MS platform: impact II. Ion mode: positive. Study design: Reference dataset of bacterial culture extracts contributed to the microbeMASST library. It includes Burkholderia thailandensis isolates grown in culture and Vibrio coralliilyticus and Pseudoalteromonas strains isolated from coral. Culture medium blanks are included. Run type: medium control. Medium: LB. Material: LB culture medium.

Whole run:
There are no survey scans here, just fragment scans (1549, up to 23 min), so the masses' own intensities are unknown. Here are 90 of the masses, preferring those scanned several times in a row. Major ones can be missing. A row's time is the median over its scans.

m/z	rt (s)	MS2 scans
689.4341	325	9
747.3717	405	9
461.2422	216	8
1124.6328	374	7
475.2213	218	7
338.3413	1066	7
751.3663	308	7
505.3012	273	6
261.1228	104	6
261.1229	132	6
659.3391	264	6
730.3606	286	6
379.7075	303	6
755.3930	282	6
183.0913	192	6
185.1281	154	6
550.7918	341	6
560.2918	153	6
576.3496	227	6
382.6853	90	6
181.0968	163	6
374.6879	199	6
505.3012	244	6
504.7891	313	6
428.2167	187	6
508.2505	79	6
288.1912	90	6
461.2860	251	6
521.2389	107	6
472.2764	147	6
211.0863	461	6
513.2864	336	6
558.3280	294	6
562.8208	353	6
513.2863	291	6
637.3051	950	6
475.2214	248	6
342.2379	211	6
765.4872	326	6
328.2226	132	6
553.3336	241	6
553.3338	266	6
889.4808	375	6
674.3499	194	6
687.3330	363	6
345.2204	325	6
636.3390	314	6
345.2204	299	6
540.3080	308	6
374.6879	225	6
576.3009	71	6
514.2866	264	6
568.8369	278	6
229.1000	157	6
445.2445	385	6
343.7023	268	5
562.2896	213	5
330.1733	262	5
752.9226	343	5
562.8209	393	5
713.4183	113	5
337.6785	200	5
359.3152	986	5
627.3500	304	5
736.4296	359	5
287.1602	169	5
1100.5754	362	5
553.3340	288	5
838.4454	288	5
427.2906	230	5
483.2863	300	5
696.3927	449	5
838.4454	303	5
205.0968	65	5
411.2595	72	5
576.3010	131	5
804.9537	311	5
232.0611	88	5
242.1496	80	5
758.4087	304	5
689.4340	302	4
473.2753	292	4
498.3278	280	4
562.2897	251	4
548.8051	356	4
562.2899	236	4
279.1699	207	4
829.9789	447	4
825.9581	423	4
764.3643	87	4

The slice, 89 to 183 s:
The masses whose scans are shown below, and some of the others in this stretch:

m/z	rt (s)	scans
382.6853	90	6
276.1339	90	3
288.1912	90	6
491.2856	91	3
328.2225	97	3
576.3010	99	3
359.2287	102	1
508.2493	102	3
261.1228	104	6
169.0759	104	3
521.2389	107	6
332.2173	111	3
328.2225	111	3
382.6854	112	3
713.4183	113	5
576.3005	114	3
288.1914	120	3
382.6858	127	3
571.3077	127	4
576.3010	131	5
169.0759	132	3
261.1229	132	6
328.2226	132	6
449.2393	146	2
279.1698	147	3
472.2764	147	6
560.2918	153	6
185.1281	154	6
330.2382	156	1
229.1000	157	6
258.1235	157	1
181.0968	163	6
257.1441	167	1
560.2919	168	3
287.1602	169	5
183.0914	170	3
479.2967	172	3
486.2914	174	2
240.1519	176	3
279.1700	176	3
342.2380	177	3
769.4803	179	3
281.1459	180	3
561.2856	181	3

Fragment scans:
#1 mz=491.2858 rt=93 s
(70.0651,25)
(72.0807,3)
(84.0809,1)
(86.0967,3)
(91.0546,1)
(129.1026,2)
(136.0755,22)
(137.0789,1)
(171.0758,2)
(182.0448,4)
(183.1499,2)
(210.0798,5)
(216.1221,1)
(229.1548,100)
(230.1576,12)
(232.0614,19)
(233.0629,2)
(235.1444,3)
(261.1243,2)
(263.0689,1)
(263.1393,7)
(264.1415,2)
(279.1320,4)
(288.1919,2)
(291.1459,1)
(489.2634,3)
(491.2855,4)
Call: Likely formula C25H38N4O6 ([M+H]+, ion C25H39N4O6+).
Peak assignments: 70.0651 C4H8N+ | 136.0755 C8H10NO+ | 182.0448 C8H8NO4+ | 229.1548 C11H21N2O3+ | 232.0614 C12H10NO4+ | 263.1393 C14H19N2O3+ | 491.2855 precursor
Possible structures for C25H38N4O6 [M+H]+ (probability): tyrosyl-l-valyl-l-prolyl-l-leucine, CC(C)CC(NC(=O)C1CCCN1C(=O)C(NC(=O)C(N)Cc1ccc(O)cc1)C(C)C)C(=O)O: 14% | CCC(C)C(NC(=O)C1CCCN1C(=O)C(NC(=O)C(N)Cc1ccc(O)cc1)C(C)C)C(=O)O (in silico): 4% | other: 82%

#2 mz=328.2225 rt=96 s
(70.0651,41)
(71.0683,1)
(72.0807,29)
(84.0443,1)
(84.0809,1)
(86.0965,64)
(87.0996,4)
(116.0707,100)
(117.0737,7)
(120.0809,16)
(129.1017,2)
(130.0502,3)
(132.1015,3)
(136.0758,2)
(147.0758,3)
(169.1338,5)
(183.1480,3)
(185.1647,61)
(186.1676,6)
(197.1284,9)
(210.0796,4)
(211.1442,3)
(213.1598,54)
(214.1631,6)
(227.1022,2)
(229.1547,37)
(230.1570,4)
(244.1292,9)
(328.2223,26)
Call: Likely formula C16H29N3O4 ([M+H]+, ion C16H30N3O4+).
Peak assignments: 70.0651 C4H8N+ | 72.0807 C4H10N+ | 86.0965 C5H12N+ | 116.0707 C5H10NO2+ | 169.1338 C9H17N2O+ (C7H13NO3 lost) | 185.1647 C10H21N2O+ (C6H9NO3 lost) | 197.1284 C10H17N2O2+ (C6H13NO2 lost) | 213.1598 C11H21N2O2+ (C5H9NO2 lost) | 229.1547 C11H21N2O3+ (C5H9NO lost) | 244.1292 C10H18N3O4+ (C6H12 lost) | 328.2223 precursor
Possible structures for C16H29N3O4 [M+H]+ (probability): Ile-Val-Pro, CCC(C)C(N)C(=O)NC(C(=O)N1CCCC1C(=O)O)C(C)C: 10% | Val-Ile-Pro, CCC(C)C(NC(=O)C(N)C(C)C)C(=O)N1CCCC1C(=O)O: 8% | Leu-Val-Pro, CC(C)CC(N)C(=O)NC(C(=O)N1CCCC1C(=O)O)C(C)C: 6% | Val-Leu-Pro, CC(C)CC(NC(=O)C(N)C(C)C)C(=O)N1CCCC1C(=O)O: 4% | other: 72%

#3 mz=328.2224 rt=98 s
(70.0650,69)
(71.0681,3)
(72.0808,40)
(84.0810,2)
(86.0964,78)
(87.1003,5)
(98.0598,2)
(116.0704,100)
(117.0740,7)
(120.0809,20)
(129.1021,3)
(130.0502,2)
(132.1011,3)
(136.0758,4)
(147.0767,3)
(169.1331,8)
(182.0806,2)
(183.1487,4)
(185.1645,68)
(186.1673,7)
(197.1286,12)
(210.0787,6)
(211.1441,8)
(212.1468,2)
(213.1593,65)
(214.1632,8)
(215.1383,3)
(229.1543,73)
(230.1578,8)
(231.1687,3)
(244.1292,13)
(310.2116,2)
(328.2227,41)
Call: Likely formula C16H29N3O4 ([M+H]+, ion C16H30N3O4+).
Peak assignments: 70.0650 C4H8N+ | 72.0808 C4H10N+ | 86.0964 C5H12N+ | 116.0704 C5H10NO2+ | 169.1331 C9H17N2O+ (C7H13NO3 lost) | 185.1645 C10H21N2O+ (C6H9NO3 lost) | 197.1286 C10H17N2O2+ (C6H13NO2 lost) | 211.1441 C11H19N2O2+ (C5H11NO2 lost) | 213.1593 C11H21N2O2+ (C5H9NO2 lost) | 229.1543 C11H21N2O3+ (C5H9NO lost) | 244.1292 C10H18N3O4+ (C6H12 lost) | 328.2227 precursor
Possible structures for C16H29N3O4 [M+H]+ (probability): Ile-Val-Pro, CCC(C)C(N)C(=O)NC(C(=O)N1CCCC1C(=O)O)C(C)C: 14% | Leu-Val-Pro, CC(C)CC(N)C(=O)NC(C(=O)N1CCCC1C(=O)O)C(C)C: 6% | Val-Ile-Pro, CCC(C)C(NC(=O)C(N)C(C)C)C(=O)N1CCCC1C(=O)O: 6% | other: 74%

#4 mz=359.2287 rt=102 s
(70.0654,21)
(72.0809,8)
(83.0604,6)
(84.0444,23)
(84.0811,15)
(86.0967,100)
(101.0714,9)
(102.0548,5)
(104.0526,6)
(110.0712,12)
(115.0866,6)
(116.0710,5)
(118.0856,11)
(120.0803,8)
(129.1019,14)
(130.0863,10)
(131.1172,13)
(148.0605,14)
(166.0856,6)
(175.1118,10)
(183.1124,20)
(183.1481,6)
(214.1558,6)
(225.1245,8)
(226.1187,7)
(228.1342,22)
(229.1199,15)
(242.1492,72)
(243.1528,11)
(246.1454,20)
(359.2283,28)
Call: [M+H]+ of C16H30N4O5; a weak lead is Ile-Gln-Val, CCC(C)C(N)C(=O)NC(CCC(N)=O)C(=O)NC(C(=O)O)C(C)C or something close to it. Likely class: Carboxylic acids and derivatives.
Peak assignments: 70.0654 C4H8N+ | 72.0809 C4H10N+ | 83.0604 C4H7N2+ | 84.0444 C4H6NO+ | 84.0811 C5H10N+ | 86.0967 C5H12N+ | 101.0714 C4H9N2O+ | 102.0548 C4H8NO2+ | 110.0712 C5H8N3+ | 115.0866 C5H11N2O+ | 116.0710 C5H10NO2+ | 129.1019 C6H13N2O+ | 130.0863 C6H12NO2+ | 148.0605 C5H10NO4+ | 175.1118 C12H15O+ | 183.1124 C9H15N2O2+ (C7H16N2O3 lost) | 214.1558 C10H20N3O2+ (C6H11NO3 lost) | 225.1245 C11H17N2O3+ (C5H14N2O2 lost) | 226.1187 C10H16N3O3+ (C6H15NO2 lost) | 228.1342 C10H18N3O3+ (C6H13NO2 lost) | 229.1199 C10H17N2O4+ (C6H14N2O lost) | 242.1492 C11H20N3O3+ (C5H11NO2 lost) | 246.1454 C10H20N3O4+ (C6H11NO lost) | 359.2283 precursor
Possible structures for C16H30N4O5 [M+H]+ (probability): Ile-Gln-Val, CCC(C)C(N)C(=O)NC(CCC(N)=O)C(=O)NC(C(=O)O)C(C)C: 38% | Leu-Gln-Val, CC(C)CC(N)C(=O)NC(CCC(N)=O)C(=O)NC(C(=O)O)C(C)C: 11% | other: 51%

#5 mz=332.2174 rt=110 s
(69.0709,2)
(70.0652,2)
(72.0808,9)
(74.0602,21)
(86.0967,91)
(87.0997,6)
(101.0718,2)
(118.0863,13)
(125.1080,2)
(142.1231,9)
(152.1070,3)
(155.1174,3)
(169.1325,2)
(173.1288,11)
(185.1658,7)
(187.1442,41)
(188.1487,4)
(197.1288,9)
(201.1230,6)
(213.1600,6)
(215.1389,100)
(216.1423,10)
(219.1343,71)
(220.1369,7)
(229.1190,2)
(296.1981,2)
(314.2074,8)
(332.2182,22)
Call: Likely formula C15H29N3O5 ([M+H]+, ion C15H30N3O5+). Likely class: Polypeptides.
Peak assignments: 72.0808 C4H10N+ | 74.0602 C3H8NO+ | 86.0967 C5H12N+ | 118.0863 C5H12NO2+ | 142.1231 C8H16NO+ (C7H14N2O4 lost) | 173.1288 C8H17N2O2+ (C7H13NO3 lost) | 185.1658 C10H21N2O+ (C5H9NO4 lost) | 187.1442 C9H19N2O2+ (C6H11NO3 lost) | 197.1288 C10H17N2O2+ (C5H13NO3 lost) | 201.1230 C9H17N2O3+ (C6H13NO2 lost) | 213.1600 C11H21N2O2+ (C4H9NO3 lost) | 215.1389 C10H19N2O3+ (C5H11NO2 lost) | 219.1343 C9H19N2O4+ (C6H11NO lost) | 314.2074 C15H28N3O4+ (H2O lost) | 332.2182 precursor
Possible structures for C15H29N3O5 [M+H]+ (probability): Ile-Thr-Val, CCC(C)C(N)C(=O)NC(C(=O)NC(C(=O)O)C(C)C)C(C)O: 28% | Leu-Thr-Val, CC(C)CC(N)C(=O)NC(C(=O)NC(C(=O)O)C(C)C)C(C)O: 18% | other: 54%

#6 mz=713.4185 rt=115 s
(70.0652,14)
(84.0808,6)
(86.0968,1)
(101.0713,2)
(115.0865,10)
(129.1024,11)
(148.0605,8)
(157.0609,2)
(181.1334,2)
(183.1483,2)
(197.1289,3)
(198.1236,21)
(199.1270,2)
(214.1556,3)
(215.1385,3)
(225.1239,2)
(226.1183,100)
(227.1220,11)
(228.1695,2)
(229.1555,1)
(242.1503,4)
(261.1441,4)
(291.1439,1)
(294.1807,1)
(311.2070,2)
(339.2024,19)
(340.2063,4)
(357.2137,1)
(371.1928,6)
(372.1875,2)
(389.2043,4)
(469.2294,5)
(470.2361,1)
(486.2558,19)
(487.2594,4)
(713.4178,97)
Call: Likely formula C32H56N8O10 ([M+H]+, ion C32H57N8O10+). Likely class: Carboxylic acids and derivatives.
Peak assignments: 70.0652 C4H8N+ | 84.0808 C5H10N+ | 115.0865 C5H11N2O+ | 129.1024 C6H13N2O+ | 148.0605 C5H10NO4+ | 198.1236 C9H16N3O2+ | 226.1183 C10H16N3O3+ | 469.2294 C21H33N4O8+ | 486.2558 C21H36N5O8+ | 713.4178 precursor

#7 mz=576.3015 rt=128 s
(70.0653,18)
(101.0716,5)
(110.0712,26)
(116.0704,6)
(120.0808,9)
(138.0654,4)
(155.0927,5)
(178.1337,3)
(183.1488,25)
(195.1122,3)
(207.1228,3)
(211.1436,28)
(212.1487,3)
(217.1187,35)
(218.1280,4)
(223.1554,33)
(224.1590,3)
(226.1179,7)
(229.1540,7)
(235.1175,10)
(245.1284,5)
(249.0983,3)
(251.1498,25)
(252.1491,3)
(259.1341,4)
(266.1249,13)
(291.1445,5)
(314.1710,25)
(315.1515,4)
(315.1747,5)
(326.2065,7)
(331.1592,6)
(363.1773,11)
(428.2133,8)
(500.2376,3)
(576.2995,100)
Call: Fragments with one fitting formula: 155.0927 C6H11N4O+, 116.0704 C5H10NO2+, 110.0712 C5H8N3+, 101.0716 C4H9N2O+, 70.0653 C4H8N+.

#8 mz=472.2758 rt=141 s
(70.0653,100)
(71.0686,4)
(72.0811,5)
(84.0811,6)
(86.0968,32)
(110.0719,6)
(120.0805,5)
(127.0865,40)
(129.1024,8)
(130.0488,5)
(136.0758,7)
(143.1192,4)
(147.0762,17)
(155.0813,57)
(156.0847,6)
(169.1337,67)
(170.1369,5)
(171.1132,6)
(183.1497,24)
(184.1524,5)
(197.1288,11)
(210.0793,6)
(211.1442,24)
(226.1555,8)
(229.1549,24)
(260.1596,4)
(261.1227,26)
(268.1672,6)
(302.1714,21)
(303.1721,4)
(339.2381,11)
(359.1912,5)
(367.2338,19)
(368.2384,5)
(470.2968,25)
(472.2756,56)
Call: Likely formula C21H37N5O7 ([M+H]+, ion C21H38N5O7+).
Peak assignments: 70.0653 C4H8N+ | 72.0811 C4H10N+ | 84.0811 C5H10N+ | 86.0968 C5H12N+ | 110.0719 C5H8N3+ | 127.0865 C6H11N2O+ | 129.1024 C6H13N2O+ | 136.0758 C8H10NO+ | 143.1192 C7H15N2O+ | 147.0762 C5H11N2O3+ | 155.0813 C7H11N2O2+ | 169.1337 C9H17N2O+ | 171.1132 C8H15N2O2+ | 197.1288 C10H17N2O2+ | 211.1442 C11H19N2O2+ | 226.1555 C11H20N3O2+ | 229.1549 C11H21N2O3+ | 260.1596 C11H22N3O4+ | 268.1672 C13H22N3O3+ | 302.1714 C13H24N3O5+ (C8H14N2O2 lost) | 367.2338 C18H31N4O4+ (C3H7NO3 lost) | 472.2756 precursor
Possible structures for C21H37N5O7 [M+H]+ (probability): CCC(C)C(N)C(=O)NCC(=O)N1CCCC1C(=O)NC(C(=O)NC(CO)C(=O)O)C(C)C (in silico): 7% | CC(C)CC(N)C(=O)NCC(=O)N1CCCC1C(=O)NC(C(=O)NC(CO)C(=O)O)C(C)C (in silico): 4% | other: 89%

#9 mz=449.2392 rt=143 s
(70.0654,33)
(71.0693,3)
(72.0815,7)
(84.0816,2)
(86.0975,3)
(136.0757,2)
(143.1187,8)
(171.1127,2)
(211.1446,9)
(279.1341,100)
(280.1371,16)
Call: Likely formula C22H32N4O6 ([M+H]+, ion C22H33N4O6+).
Peak assignments: 70.0654 C4H8N+ | 72.0815 C4H10N+ | 143.1187 C7H15N2O+ | 211.1446 C11H19N2O2+ | 279.1341 C14H19N2O4+ (C8H14N2O2 lost)

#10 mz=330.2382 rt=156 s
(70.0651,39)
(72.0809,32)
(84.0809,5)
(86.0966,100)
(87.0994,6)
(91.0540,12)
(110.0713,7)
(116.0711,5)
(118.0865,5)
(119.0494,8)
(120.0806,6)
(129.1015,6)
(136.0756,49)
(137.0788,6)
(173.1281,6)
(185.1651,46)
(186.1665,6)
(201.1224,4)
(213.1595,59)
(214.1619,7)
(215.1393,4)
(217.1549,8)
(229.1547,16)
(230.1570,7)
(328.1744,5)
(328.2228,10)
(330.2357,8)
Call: Likely formula C16H31N3O4 ([M+H]+, ion C16H32N3O4+).
Peak assignments: 70.0651 C4H8N+ | 72.0809 C4H10N+ | 84.0809 C5H10N+ | 86.0966 C5H12N+ | 91.0540 C7H7+ | 110.0713 C5H8N3+ | 116.0711 C5H10NO2+ | 118.0865 C5H12NO2+ | 119.0494 C8H7O+ | 129.1015 C6H13N2O+ | 136.0756 C8H10NO+ | 173.1281 C8H17N2O2+ (C8H15NO2 lost) | 185.1651 C10H21N2O+ (C6H11NO3 lost) | 213.1595 C11H21N2O2+ (C5H11NO2 lost) | 215.1393 C10H19N2O3+ (C6H13NO lost) | 217.1549 C10H21N2O3+ (C6H11NO lost) | 229.1547 C11H21N2O3+ (C5H11NO lost) | 330.2357 precursor
Possible structures for C16H31N3O4 [M+H]+ (probability): Leu-Val-Val, CC(C)CC(N)C(=O)NC(C(=O)NC(C(=O)O)C(C)C)C(C)C: 11% | Ile-Val-Val, CCC(C)C(N)C(=O)NC(C(=O)NC(C(=O)O)C(C)C)C(C)C: 5% | Val-Ile-Val, CCC(C)C(NC(=O)C(N)C(C)C)C(=O)NC(C(=O)O)C(C)C: 5% | Val-Leu-Val, CC(C)CC(NC(=O)C(N)C(C)C)C(=O)NC(C(=O)O)C(C)C: 3% | other: 76%

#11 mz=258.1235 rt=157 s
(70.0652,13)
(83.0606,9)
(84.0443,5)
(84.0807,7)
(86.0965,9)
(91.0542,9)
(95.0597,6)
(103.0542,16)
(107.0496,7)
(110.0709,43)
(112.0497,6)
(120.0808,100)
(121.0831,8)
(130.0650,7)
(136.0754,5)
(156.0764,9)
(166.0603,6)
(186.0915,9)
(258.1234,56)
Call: Composition C14H16N3O2+; not identified further. Likely class: Carboxylic acids and derivatives.
Peak assignments: 70.0652 C4H8N+ (C10H8N2O2 lost) | 83.0606 C4H7N2+ (C10H9NO2 lost) | 84.0443 C4H6NO+ (C10H10N2O lost) | 84.0807 C5H10N+ (C9H6N2O2 lost) | 91.0542 C7H7+ (C7H9N3O2 lost) | 95.0597 C5H7N2+ (C9H9NO2 lost) | 103.0542 C8H7+ (C6H9N3O2 lost) | 107.0496 C7H7O+ (C7H9N3O lost) | 110.0709 C5H8N3+ (C9H8O2 lost) | 130.0650 C9H8N+ (C5H8N2O2 lost) | 136.0754 C8H10NO+ (C6H6N2O lost) | 156.0764 C6H10N3O2+ (C8H6 lost) | 186.0915 C12H12NO+ (C2H4N2O lost) | 258.1234 precursor

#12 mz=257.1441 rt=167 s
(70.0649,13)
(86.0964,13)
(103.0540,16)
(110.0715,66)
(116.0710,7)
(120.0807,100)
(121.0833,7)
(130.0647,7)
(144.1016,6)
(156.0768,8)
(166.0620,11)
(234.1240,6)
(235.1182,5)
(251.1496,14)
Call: Fragments with one fitting formula: 86.0964 C5H12N+, 70.0649 C4H8N+.

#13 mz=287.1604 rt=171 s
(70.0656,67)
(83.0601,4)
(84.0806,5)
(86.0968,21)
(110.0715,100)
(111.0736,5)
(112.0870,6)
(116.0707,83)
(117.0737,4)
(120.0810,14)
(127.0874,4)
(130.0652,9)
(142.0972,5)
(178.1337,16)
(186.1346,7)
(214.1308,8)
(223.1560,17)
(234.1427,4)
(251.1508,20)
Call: Likely formula C13H22N2O5 ([M+H]+, ion C13H23N2O5+).
Peak assignments: 70.0656 C4H8N+ | 84.0806 C5H10N+ | 86.0968 C5H12N+ | 116.0707 C5H10NO2+ (C8H13NO3 lost) | 127.0874 C6H11N2O+ (C7H12O4 lost) | 130.0652 C9H8N+

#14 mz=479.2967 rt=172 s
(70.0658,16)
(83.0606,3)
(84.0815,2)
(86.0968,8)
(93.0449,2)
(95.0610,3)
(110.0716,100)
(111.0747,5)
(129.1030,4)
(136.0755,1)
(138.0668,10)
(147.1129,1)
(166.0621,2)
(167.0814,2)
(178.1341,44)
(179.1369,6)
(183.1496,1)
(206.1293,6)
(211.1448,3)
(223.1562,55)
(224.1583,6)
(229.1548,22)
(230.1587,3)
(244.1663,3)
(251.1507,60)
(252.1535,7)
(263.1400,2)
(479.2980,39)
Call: Composition C23H39N6O5+; not identified further.
Peak assignments: 70.0658 C4H8N+ | 86.0968 C5H12N+ | 110.0716 C5H8N3+ | 138.0668 C6H8N3O+ | 178.1341 C10H16N3+ | 206.1293 C11H16N3O+ | 223.1562 C11H19N4O+ | 229.1548 C11H21N2O3+ | 251.1507 C12H19N4O2+ | 479.2980 precursor

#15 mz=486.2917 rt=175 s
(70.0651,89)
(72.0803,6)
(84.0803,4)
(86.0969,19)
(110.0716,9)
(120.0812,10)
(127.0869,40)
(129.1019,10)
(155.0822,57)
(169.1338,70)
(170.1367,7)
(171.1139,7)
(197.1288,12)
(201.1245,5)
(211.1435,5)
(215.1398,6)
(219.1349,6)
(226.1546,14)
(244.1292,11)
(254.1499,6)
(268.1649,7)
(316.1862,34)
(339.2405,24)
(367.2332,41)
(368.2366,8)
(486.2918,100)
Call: Likely formula C22H39N5O7 ([M+H]+, ion C22H40N5O7+).
Peak assignments: 70.0651 C4H8N+ | 72.0803 C4H10N+ | 84.0803 C5H10N+ | 86.0969 C5H12N+ | 110.0716 C5H8N3+ | 127.0869 C6H11N2O+ | 129.1019 C6H13N2O+ | 155.0822 C7H11N2O2+ | 169.1338 C9H17N2O+ | 171.1139 C8H15N2O2+ | 197.1288 C10H17N2O2+ | 201.1245 C9H17N2O3+ | 215.1398 C10H19N2O3+ | 219.1349 C9H19N2O4+ | 226.1546 C11H20N3O2+ | 244.1292 C10H18N3O4+ | 254.1499 C12H20N3O3+ | 268.1649 C13H22N3O3+ | 316.1862 C14H26N3O5+ (C8H14N2O2 lost) | 339.2405 C17H31N4O3+ (C5H9NO4 lost) | 367.2332 C18H31N4O4+ (C4H9NO3 lost) | 486.2918 precursor

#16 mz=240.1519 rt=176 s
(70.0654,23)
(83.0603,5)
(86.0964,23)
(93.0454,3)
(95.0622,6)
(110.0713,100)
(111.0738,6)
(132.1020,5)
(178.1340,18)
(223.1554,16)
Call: Fragments with one fitting formula: 110.0713 C5H8N3+, 86.0964 C5H12N+, 83.0603 C4H7N2+, 70.0654 C4H8N+. Tentative formulas, best first: C12H22N3S+ 0.25.

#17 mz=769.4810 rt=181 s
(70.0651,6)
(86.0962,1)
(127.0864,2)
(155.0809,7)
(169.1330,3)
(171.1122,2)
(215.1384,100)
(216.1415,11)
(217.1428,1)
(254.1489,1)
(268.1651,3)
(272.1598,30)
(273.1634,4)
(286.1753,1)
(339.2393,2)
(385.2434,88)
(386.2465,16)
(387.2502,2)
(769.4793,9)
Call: Composition C36H65N8O10+; not identified further. Likely class: Polypeptides.
Peak assignments: 70.0651 C4H8N+ | 155.0809 C7H11N2O2+ | 769.4793 precursor

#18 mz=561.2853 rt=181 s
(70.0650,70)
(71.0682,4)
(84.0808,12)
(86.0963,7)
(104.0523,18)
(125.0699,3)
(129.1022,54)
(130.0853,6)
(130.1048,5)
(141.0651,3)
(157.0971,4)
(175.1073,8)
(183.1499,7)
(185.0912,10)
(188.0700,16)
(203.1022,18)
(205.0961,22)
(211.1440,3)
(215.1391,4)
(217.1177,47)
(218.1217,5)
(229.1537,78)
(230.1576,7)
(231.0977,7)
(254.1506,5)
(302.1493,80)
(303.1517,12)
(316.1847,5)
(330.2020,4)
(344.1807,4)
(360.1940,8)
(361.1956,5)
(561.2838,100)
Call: Likely formula C27H40N6O5S ([M+H]+, ion C27H41N6O5S+).
Peak assignments: 70.0650 C4H8N+ | 84.0808 C5H10N+ | 86.0963 C5H12N+ | 104.0523 C4H10NS+ | 129.1022 C6H13N2O+ | 157.0971 C7H13N2O2+ | 175.1073 C7H15N2O3+ | 185.0912 C6H11N5O2+• | 203.1022 C8H15N2O4+ | 205.0961 C9H11N5O+• | 215.1391 C10H19N2O3+ | 231.0977 C9H15N2O5+ | 254.1506 C12H20N3O3+ | 316.1847 C18H26N3S+ | 344.1807 C19H26N3OS+ | 361.1956 C20H29N2O2S+ | 561.2838 precursor
Possible structures for C27H40N6O5S [M+H]+ (probability): CSCCC(N)C(=O)NC(CCCCN)C(=O)N1CCCC1C(=O)NC(Cc1c[nH]c2ccccc12)C(=O)O (in silico): 20% | other: 80%

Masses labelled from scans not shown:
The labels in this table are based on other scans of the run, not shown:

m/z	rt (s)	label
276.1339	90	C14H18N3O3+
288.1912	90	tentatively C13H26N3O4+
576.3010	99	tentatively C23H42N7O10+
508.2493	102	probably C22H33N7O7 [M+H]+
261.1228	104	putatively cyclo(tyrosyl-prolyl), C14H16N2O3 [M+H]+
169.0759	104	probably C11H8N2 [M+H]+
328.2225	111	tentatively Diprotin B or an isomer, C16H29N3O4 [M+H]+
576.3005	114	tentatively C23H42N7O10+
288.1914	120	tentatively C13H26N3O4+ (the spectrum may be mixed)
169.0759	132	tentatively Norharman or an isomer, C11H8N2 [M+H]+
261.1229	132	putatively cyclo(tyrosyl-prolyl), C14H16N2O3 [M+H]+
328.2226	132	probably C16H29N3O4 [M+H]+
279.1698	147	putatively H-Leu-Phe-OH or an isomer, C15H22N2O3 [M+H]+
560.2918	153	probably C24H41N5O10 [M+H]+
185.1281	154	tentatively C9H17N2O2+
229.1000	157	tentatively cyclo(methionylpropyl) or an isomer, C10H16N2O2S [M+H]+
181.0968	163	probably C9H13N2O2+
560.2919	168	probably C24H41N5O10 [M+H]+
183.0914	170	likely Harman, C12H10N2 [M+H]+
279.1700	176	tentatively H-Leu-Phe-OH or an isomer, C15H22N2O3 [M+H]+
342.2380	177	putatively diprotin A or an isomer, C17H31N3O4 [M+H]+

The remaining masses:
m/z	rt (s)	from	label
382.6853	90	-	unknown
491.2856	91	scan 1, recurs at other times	probably C25H38N4O6 [M+H]+ (perhaps background, or a peak's tail)
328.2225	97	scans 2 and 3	probably C16H29N3O4 [M+H]+
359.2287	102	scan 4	tentatively Ile-Gln-Val or an isomer, C16H30N4O5 [M+H]+
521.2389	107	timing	probably [2M+H]+ of the molecule that gives 261.1228 (putatively cyclo(tyrosyl-prolyl))
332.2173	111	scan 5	probably C15H29N3O5 [M+H]+
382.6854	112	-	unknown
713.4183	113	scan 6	probably C32H56N8O10 [M+H]+
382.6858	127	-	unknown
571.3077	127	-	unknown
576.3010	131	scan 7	unknown
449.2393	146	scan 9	probably C22H32N4O6 [M+H]+
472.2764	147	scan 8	probably C21H37N5O7 [M+H]+
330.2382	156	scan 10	probably C16H31N3O4 [M+H]+
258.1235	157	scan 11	C14H16N3O2+
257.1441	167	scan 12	unknown
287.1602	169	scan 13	probably C13H22N2O5 [M+H]+
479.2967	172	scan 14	C23H39N6O5+
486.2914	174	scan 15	probably C22H39N5O7 [M+H]+
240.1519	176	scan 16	unknown
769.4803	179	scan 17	C36H65N8O10+
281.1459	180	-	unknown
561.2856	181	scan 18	probably C27H40N6O5S [M+H]+

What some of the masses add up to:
- At 104 s, 2 masses probably come from one molecule, putatively cyclo(tyrosyl-prolyl) (C14H16N2O3): 261.1228 [M+H]+ and 521.2389 [2M+H]+.